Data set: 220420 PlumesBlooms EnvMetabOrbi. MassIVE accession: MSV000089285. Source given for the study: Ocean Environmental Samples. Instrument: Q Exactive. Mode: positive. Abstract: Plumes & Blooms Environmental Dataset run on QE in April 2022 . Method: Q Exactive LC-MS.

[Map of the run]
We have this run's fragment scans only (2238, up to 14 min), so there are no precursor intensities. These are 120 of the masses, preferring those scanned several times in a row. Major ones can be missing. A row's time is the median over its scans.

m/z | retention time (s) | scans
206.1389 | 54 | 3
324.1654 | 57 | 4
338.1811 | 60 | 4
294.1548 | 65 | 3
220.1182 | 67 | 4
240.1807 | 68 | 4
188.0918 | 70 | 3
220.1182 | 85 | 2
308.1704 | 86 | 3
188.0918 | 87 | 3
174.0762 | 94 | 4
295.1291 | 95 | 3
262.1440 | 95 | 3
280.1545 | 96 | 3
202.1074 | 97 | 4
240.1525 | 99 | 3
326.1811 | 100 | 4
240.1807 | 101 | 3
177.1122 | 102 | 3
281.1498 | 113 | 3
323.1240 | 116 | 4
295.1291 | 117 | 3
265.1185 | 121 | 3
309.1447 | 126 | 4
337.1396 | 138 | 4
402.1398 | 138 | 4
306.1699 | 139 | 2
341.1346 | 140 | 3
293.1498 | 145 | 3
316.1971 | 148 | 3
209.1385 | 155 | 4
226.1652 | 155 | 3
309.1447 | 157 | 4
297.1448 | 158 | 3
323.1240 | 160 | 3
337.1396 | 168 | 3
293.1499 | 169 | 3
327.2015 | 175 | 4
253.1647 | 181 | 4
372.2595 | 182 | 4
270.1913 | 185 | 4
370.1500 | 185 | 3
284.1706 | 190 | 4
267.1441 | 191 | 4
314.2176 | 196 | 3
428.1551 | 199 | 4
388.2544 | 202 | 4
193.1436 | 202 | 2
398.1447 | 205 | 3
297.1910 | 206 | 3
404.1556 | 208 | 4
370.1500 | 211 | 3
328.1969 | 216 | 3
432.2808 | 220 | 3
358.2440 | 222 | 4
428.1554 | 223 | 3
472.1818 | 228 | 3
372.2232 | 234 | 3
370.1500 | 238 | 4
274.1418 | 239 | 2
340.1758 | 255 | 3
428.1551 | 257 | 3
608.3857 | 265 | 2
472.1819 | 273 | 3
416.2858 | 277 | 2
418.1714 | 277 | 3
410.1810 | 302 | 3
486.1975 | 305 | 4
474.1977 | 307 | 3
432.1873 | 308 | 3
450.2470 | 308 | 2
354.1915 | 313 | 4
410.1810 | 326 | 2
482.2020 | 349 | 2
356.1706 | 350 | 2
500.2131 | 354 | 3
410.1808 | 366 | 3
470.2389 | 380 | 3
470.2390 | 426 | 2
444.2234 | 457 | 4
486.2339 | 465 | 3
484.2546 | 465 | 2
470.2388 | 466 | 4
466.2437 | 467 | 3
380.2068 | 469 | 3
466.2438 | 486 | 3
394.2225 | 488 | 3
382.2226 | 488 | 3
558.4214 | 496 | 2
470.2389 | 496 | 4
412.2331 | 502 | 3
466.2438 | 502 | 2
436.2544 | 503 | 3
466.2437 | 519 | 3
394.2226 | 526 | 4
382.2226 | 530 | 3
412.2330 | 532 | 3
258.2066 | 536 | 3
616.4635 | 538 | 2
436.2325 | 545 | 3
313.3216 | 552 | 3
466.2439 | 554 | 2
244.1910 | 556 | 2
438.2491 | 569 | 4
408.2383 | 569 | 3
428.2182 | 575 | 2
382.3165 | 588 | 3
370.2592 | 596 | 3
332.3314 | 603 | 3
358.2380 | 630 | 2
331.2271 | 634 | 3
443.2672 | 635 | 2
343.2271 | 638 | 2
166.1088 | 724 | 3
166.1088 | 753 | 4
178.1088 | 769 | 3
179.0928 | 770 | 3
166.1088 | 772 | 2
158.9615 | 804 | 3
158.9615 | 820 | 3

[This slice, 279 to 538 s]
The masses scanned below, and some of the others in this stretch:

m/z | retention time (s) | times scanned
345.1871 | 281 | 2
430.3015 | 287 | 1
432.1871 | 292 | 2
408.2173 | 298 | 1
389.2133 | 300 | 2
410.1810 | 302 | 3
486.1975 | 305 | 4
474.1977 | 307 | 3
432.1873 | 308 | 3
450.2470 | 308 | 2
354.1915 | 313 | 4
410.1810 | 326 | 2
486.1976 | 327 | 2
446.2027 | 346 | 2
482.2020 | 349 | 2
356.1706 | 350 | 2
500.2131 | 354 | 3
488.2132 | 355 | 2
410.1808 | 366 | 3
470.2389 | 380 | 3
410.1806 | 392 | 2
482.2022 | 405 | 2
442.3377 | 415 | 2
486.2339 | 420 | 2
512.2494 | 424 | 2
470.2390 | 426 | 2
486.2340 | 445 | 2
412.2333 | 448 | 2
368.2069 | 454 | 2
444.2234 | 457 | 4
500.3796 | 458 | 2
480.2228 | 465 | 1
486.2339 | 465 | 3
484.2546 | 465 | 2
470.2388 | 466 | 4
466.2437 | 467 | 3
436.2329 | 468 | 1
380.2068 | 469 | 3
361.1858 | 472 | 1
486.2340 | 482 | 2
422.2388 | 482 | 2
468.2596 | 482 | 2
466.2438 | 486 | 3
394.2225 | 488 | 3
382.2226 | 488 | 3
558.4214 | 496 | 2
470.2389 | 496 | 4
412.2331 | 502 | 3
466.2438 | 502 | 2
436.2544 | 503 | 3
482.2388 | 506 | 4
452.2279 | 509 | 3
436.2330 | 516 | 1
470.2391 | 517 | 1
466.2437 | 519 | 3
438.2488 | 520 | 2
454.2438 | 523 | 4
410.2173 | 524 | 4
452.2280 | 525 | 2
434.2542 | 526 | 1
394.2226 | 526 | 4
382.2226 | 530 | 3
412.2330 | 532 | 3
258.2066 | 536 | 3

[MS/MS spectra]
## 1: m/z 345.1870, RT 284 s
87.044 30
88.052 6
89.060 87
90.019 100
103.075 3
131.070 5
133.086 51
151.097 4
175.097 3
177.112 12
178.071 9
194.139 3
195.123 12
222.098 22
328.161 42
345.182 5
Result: C12H29N2O9+; most likely C12H25NO9 as [M+NH4]+. No structure assigned. Confidence 0.96.
Candidates for C12H25NO9 [M+NH4]+, with the chance of each: O=[N+]([O-])OCCOCCOCCOCCOCCOCCO (in silico) 0.12; none of these 0.88
Assigned peaks: 328.161 = C12H26NO9+ (NH3 lost); 195.123 = C8H19O5+ (C4H10N2O4 lost); 178.071 = C6H12NO5+; 177.112 = C8H17O4+ (C4H12N2O5 lost); 133.086 = C6H13O3+; 131.070 = C6H11O3+; 90.019 = C2H4NO3+; 89.060 = C4H9O2+; 87.044 = C4H7O2+

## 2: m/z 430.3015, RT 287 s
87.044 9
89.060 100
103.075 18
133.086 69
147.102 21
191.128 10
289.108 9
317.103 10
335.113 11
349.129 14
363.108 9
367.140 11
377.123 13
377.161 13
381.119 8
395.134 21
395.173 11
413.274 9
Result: C19H44NO9+; most likely C19H40O9 as [M+NH4]+. No structure assigned. Confidence 0.97. Class: Organooxygen compounds.
Assigned peaks: 413.274 = C19H41O9+ (NH3 lost); 191.128 = C9H19O4+; 147.102 = C7H15O3+; 133.086 = C6H13O3+; 103.075 = C5H11O2+; 89.060 = C4H9O2+; 87.044 = C4H7O2+

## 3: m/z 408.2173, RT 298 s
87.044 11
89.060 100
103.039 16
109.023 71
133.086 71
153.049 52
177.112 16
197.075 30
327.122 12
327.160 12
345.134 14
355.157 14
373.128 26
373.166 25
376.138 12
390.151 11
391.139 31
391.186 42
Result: By mass alone: 133.086 C6H13O3+, 103.039 C4H7O3+, 89.060 C4H9O2+, 87.044 C4H7O2+.

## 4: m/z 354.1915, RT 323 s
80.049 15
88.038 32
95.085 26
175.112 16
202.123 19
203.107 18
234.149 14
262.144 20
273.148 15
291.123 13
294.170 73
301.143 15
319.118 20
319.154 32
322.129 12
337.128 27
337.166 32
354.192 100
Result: C18H28NO6+; most likely C18H27NO6 as [M+H]+. No structure assigned. Confidence 0.89.
Candidates for C18H27NO6 [M+H]+, with the chance of each: COC(=O)CC1C(C(C)=CC=CC(C)C(=O)OC)CNC1C(=O)OC (in silico) 0.14; none of these 0.86
Assigned peaks: 354.192 = precursor; 337.166 = C18H25O6+ (NH3 lost); 319.154 = C18H23O5+ (H2O + NH3 lost); 301.143 = C18H21O4+ (2 H2O + NH3 lost); 294.170 = C16H24NO4+ (C2H4O2 lost); 291.123 = C16H19O5+; 273.148 = C17H21O3+; 262.144 = C15H20NO3+ (C3H8O3 lost); 234.149 = C14H20NO2+ (C4H8O4 lost); 203.107 = C13H15O2+ (C5H13NO4 lost); 202.123 = C13H16NO+ (C5H12O5 lost); 175.112 = C12H15O+ (C6H13NO5 lost); 88.038 = C3H6NO2+; 80.049 = C5H6N+

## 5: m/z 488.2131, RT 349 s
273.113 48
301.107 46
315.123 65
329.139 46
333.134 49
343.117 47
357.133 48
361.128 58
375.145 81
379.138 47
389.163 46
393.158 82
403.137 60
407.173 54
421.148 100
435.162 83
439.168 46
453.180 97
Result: C22H34NO11+; most likely C22H30O11 as [M+NH4]+. No structure assigned. Confidence 0.96.
Assigned peaks: 421.148 = C21H25O9+; 379.138 = C19H23O8+; 375.145 = C20H23O7+; 361.128 = C19H21O7+; 357.133 = C20H21O6+; 343.117 = C19H19O6+; 329.139 = C19H21O5+

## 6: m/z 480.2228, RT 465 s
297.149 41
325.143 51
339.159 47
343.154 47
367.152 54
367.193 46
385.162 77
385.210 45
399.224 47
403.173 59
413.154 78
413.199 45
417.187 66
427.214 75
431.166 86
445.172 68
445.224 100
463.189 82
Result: Ion formula C24H34NO9+; adduct and structure open.

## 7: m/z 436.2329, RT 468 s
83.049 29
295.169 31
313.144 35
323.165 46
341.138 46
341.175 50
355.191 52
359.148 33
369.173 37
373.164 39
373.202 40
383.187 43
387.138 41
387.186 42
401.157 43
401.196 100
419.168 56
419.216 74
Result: C23H34NO7+; most likely C23H30O7 as [M+NH4]+. No structure assigned. Confidence 0.96.
Assigned peaks: 401.196 = C23H29O6+ (H2O + NH3 lost); 383.187 = C23H27O5+ (2 H2O + NH3 lost); 373.202 = C22H29O5+ (CH5NO2 lost); 373.164 = C21H25O6+; 359.148 = C20H23O6+; 355.191 = C22H27O4+; 341.175 = C21H25O4+; 341.138 = C20H21O5+; 323.165 = C21H23O3+; 295.169 = C20H23O2+; 83.049 = C5H7O+

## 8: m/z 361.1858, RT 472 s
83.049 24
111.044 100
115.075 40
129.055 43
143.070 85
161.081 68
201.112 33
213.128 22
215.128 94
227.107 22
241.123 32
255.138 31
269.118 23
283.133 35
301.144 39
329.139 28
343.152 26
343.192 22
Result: Best ion formula, uncertain: C17H29O8+. This ion alone may not settle the call. Confidence 0.76.
Assigned peaks: 241.123 = C16H17O2+; 227.107 = C15H15O2+; 215.128 = C11H19O4+ (C6H10O4 lost); 213.128 = C15H17O+; 201.112 = C10H17O4+ (C7H12O4 lost); 161.081 = C7H13O4+; 143.070 = C7H11O3+; 129.055 = C6H9O3+; 115.075 = C6H11O2+; 111.044 = C6H7O2+; 83.049 = C5H7O+

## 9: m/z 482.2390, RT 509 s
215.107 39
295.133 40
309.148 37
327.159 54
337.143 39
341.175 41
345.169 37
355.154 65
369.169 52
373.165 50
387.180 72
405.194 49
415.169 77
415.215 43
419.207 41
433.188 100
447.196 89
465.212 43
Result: Ion formula C24H36NO9+; adduct and structure open. Confidence 1.00.
Assigned peaks: 465.212 = C24H33O9+ (NH3 lost); 419.207 = C23H31O7+ (CH5NO2 lost); 387.180 = C22H27O6+; 373.165 = C21H25O6+; 355.154 = C21H23O5+; 345.169 = C20H25O5+ (C4H11NO4 lost); 341.175 = C21H25O4+; 337.143 = C21H21O4+; 215.107 = C14H15O2+

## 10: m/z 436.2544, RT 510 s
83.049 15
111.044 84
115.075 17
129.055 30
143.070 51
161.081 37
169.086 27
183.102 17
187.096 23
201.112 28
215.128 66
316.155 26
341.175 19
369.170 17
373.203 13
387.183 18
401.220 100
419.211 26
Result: C20H38NO9+; most likely C20H34O9 as [M+NH4]+. No structure assigned. Confidence 0.95.
Assigned peaks: 215.128 = C11H19O4+; 201.112 = C10H17O4+; 187.096 = C9H15O4+; 183.102 = C10H15O3+; 169.086 = C9H13O3+; 161.081 = C7H13O4+; 143.070 = C7H11O3+; 129.055 = C6H9O3+; 115.075 = C6H11O2+; 111.044 = C6H7O2+; 83.049 = C5H7O+

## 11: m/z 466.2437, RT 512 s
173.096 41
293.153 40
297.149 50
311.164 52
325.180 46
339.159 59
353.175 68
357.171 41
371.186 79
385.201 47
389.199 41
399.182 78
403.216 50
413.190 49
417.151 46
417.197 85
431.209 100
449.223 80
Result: C24H36NO8+; most likely C24H32O8 as [M+NH4]+. No structure assigned. Confidence 0.93.
Assigned peaks: 399.182 = C23H27O6+; 385.201 = C23H29O5+; 371.186 = C22H27O5+; 357.171 = C21H25O5+; 353.175 = C22H25O4+; 339.159 = C21H23O4+; 325.180 = C21H25O3+; 173.096 = C12H13O+

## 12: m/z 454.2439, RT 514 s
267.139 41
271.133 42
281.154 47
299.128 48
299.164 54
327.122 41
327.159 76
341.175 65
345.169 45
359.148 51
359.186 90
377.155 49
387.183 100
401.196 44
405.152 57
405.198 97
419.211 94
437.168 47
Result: C23H36NO8+; most likely C23H32O8 as [M+NH4]+. No structure assigned.

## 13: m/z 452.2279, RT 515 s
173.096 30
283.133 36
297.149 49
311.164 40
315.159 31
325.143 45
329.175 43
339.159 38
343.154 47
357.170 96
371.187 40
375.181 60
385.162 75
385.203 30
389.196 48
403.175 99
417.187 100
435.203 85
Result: Ion formula C23H34NO8+; adduct and structure open. Confidence 1.00.
Assigned peaks: 435.203 = C23H31O8+ (NH3 lost); 403.175 = C22H27O7+; 389.196 = C22H29O6+ (CH5NO2 lost); 375.181 = C21H27O6+ (C2H7NO2 lost); 357.170 = C21H25O5+; 343.154 = C20H23O5+; 339.159 = C21H23O4+; 329.175 = C20H25O4+ (C3H9NO4 lost); 325.143 = C20H21O4+; 315.159 = C19H23O4+ (C4H11NO4 lost); 311.164 = C20H23O3+; 173.096 = C12H13O+

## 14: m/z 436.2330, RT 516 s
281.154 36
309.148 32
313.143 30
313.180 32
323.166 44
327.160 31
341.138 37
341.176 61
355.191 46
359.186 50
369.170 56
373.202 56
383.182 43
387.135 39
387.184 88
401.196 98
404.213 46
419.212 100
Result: Ion formula C23H34NO7+; adduct and structure open. Confidence 0.99.
Assigned peaks: 401.196 = C23H29O6+ (H2O + NH3 lost); 373.202 = C22H29O5+ (CH5NO2 lost); 369.170 = C22H25O5+; 359.186 = C21H27O5+ (C2H7NO2 lost); 355.191 = C22H27O4+; 341.176 = C21H25O4+; 341.138 = C20H21O5+; 327.160 = C20H23O4+; 313.180 = C20H25O3+ (C3H9NO4 lost); 309.148 = C20H21O3+

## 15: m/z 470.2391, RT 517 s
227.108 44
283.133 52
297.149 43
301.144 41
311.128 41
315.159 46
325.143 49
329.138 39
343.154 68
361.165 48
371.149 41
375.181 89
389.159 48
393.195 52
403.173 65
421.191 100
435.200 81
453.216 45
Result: C23H36NO9+; most likely C23H32O9 as [M+NH4]+. No structure assigned.

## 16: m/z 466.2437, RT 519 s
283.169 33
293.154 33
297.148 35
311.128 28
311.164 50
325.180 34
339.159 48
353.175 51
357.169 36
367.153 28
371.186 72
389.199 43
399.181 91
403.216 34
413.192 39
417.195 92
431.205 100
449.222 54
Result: C24H36NO8+; most likely C24H32O8 as [M+NH4]+. No structure assigned. Confidence 0.91.
Assigned peaks: 399.181 = C23H27O6+; 371.186 = C22H27O5+; 357.169 = C21H25O5+; 353.175 = C22H25O4+; 339.159 = C21H23O4+; 325.180 = C21H25O3+; 283.169 = C19H23O2+ (C5H13NO6 lost)

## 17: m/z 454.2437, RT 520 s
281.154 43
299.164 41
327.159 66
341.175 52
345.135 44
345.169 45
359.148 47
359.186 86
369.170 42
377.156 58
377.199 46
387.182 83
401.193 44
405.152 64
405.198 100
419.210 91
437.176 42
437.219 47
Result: C23H36NO8+; most likely C23H32O8 as [M+NH4]+. No structure assigned.

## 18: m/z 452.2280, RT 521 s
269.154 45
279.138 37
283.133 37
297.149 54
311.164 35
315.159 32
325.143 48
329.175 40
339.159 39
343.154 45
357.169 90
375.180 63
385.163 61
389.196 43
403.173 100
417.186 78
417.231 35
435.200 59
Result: C23H34NO8+; most likely C23H30O8 as [M+NH4]+. No structure assigned. Confidence 0.98.
Assigned peaks: 389.196 = C22H29O6+ (CH5NO2 lost); 375.180 = C21H27O6+ (C2H7NO2 lost); 357.169 = C21H25O5+; 343.154 = C20H23O5+; 339.159 = C21H23O4+; 329.175 = C20H25O4+ (C3H9NO4 lost); 325.143 = C20H21O4+; 315.159 = C19H23O4+ (C4H11NO4 lost); 311.164 = C20H23O3+; 269.154 = C18H21O2+ (C5H13NO6 lost)

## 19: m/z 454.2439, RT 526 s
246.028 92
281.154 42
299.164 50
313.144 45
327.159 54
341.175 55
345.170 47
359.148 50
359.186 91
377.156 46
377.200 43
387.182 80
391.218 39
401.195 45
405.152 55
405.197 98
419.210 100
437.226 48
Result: C23H36NO8+; most likely C23H32O8 as [M+NH4]+. No structure assigned.

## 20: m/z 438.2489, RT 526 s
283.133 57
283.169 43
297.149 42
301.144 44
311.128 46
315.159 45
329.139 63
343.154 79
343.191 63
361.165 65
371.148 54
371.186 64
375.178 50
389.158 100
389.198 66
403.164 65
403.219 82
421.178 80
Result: C23H36NO7+; most likely C23H32O7 as [M+NH4]+. No structure assigned. Much of the strong signal is not assigned to this ion.

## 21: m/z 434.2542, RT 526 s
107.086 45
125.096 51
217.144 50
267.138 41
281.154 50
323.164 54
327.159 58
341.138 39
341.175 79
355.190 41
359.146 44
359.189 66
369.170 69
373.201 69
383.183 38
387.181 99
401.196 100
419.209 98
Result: Best ion formula, uncertain: C24H36NO6+. The call may need more than this one scan.

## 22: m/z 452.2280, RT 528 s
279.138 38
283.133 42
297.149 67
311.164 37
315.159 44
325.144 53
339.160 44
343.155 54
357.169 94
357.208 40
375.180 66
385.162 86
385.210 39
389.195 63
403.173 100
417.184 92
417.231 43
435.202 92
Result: Ion formula C23H34NO8+; adduct and structure open. Confidence 1.00.
Assigned peaks: 435.202 = C23H31O8+ (NH3 lost); 389.195 = C22H29O6+ (CH5NO2 lost); 385.210 = C19H31NO7+•; 375.180 = C21H27O6+ (C2H7NO2 lost); 357.169 = C21H25O5+; 343.155 = C20H23O5+; 339.160 = C21H23O4+; 325.144 = C20H21O4+; 315.159 = C19H23O4+ (C4H11NO4 lost); 311.164 = C20H23O3+

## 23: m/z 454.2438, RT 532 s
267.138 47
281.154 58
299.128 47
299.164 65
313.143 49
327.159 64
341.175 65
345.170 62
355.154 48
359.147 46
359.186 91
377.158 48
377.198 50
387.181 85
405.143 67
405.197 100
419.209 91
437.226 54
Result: C23H36NO8+; most likely C23H32O8 as [M+NH4]+. No structure assigned.

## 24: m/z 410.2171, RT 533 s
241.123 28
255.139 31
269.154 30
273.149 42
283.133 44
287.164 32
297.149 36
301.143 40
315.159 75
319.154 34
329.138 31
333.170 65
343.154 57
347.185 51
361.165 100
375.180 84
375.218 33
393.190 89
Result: C21H32NO7+; most likely C21H28O7 as [M+NH4]+. No structure assigned. Confidence 0.95.
Assigned peaks: 393.190 = C21H29O7+ (NH3 lost); 375.180 = C21H27O6+ (H2O + NH3 lost); 361.165 = C20H25O6+; 347.185 = C20H27O5+ (CH5NO2 lost); 343.154 = C20H23O5+; 333.170 = C19H25O5+ (C2H7NO2 lost); 329.138 = C19H21O5+; 319.154 = C18H23O5+ (C3H9NO2 lost); 315.159 = C19H23O4+; 301.143 = C18H21O4+; 297.149 = C19H21O3+; 287.164 = C18H23O3+ (C3H9NO4 lost); 283.133 = C18H19O3+; 273.149 = C17H21O3+ (C4H11NO4 lost); 269.154 = C18H21O2+

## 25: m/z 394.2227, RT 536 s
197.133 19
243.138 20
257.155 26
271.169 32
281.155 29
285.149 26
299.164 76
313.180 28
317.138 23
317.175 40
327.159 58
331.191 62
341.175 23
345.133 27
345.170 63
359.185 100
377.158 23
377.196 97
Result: C21H32NO6+; most likely C21H28O6 as [M+NH4]+. No structure assigned. Confidence 0.98.
Assigned peaks: 377.196 = C21H29O6+ (NH3 lost); 359.185 = C21H27O5+ (H2O + NH3 lost); 345.170 = C20H25O5+; 341.175 = C21H25O4+ (2 H2O + NH3 lost); 331.191 = C20H27O4+ (CH5NO2 lost); 327.159 = C20H23O4+; 317.175 = C19H25O4+ (C2H7NO2 lost); 317.138 = C18H21O5+; 313.180 = C20H25O3+; 299.164 = C19H23O3+; 285.149 = C18H21O3+; 281.155 = C19H21O2+; 271.169 = C18H23O2+ (C3H9NO4 lost); 257.155 = C17H21O2+ (C4H11NO4 lost); 243.138 = C16H19O2+ (C5H13NO4 lost); 197.133 = C15H17+ (C6H15NO6 lost)

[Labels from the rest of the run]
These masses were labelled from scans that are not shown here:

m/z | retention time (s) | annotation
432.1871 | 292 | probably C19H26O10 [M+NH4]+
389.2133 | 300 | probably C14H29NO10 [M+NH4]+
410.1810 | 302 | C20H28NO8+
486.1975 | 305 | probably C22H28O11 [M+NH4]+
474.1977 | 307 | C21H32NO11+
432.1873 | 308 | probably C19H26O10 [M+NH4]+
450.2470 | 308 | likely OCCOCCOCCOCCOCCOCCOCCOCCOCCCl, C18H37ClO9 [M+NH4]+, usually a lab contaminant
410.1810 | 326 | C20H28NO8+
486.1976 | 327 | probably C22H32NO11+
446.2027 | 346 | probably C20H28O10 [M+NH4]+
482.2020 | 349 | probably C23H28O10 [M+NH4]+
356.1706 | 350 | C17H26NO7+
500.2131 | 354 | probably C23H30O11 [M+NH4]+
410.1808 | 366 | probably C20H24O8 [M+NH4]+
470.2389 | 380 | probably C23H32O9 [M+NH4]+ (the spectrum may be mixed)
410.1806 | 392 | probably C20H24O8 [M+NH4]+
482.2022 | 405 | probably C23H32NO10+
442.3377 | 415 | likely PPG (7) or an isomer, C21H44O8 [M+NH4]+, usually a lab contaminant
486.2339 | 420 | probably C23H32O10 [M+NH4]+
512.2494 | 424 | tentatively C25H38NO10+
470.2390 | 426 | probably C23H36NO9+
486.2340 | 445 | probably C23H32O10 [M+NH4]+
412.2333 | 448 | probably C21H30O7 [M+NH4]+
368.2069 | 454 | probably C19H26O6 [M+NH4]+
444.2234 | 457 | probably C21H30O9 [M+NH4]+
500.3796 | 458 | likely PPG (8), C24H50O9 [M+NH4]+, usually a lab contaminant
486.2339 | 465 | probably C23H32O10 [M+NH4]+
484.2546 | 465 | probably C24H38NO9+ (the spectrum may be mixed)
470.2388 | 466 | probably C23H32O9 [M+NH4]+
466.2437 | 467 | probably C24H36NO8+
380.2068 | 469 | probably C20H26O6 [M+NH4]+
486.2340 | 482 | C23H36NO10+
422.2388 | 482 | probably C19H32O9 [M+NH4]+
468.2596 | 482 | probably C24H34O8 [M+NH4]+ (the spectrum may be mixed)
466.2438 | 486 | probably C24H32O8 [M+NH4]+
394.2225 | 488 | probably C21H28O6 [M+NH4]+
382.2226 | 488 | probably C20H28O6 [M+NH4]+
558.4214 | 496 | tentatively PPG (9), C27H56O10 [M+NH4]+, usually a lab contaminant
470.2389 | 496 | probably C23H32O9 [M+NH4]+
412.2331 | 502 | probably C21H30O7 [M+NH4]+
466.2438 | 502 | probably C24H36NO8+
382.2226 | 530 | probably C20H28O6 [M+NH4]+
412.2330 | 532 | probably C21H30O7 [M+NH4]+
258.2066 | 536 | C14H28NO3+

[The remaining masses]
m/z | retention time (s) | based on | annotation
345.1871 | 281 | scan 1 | probably C12H25NO9 [M+NH4]+
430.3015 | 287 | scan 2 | probably C19H40O9 [M+NH4]+
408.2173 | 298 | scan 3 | unlabelled
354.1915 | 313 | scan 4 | probably C18H27NO6 [M+H]+
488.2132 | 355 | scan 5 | probably C22H30O11 [M+NH4]+
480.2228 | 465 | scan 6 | probably C24H34NO9+
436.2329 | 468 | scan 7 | probably C23H30O7 [M+NH4]+
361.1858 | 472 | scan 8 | tentatively C17H29O8+
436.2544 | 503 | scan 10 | probably C20H34O9 [M+NH4]+
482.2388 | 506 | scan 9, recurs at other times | C24H36NO9+ (perhaps background, or a peak's tail)
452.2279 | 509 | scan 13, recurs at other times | C23H34NO8+ (perhaps background, or a peak's tail)
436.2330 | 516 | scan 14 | C23H34NO7+
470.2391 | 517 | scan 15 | probably C23H32O9 [M+NH4]+
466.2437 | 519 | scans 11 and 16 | probably C24H32O8 [M+NH4]+
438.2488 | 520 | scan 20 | probably C23H32O7 [M+NH4]+ (the spectrum may be mixed)
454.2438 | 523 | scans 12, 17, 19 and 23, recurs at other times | probably C23H32O8 [M+NH4]+ (perhaps background, or a peak's tail)
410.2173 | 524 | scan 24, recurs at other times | probably C21H28O7 [M+NH4]+ (perhaps background, or a peak's tail)
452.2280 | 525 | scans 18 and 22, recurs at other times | probably C23H30O8 [M+NH4]+ (perhaps background, or a peak's tail)
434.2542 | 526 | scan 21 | tentatively C24H36NO6+
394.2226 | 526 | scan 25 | probably C21H28O6 [M+NH4]+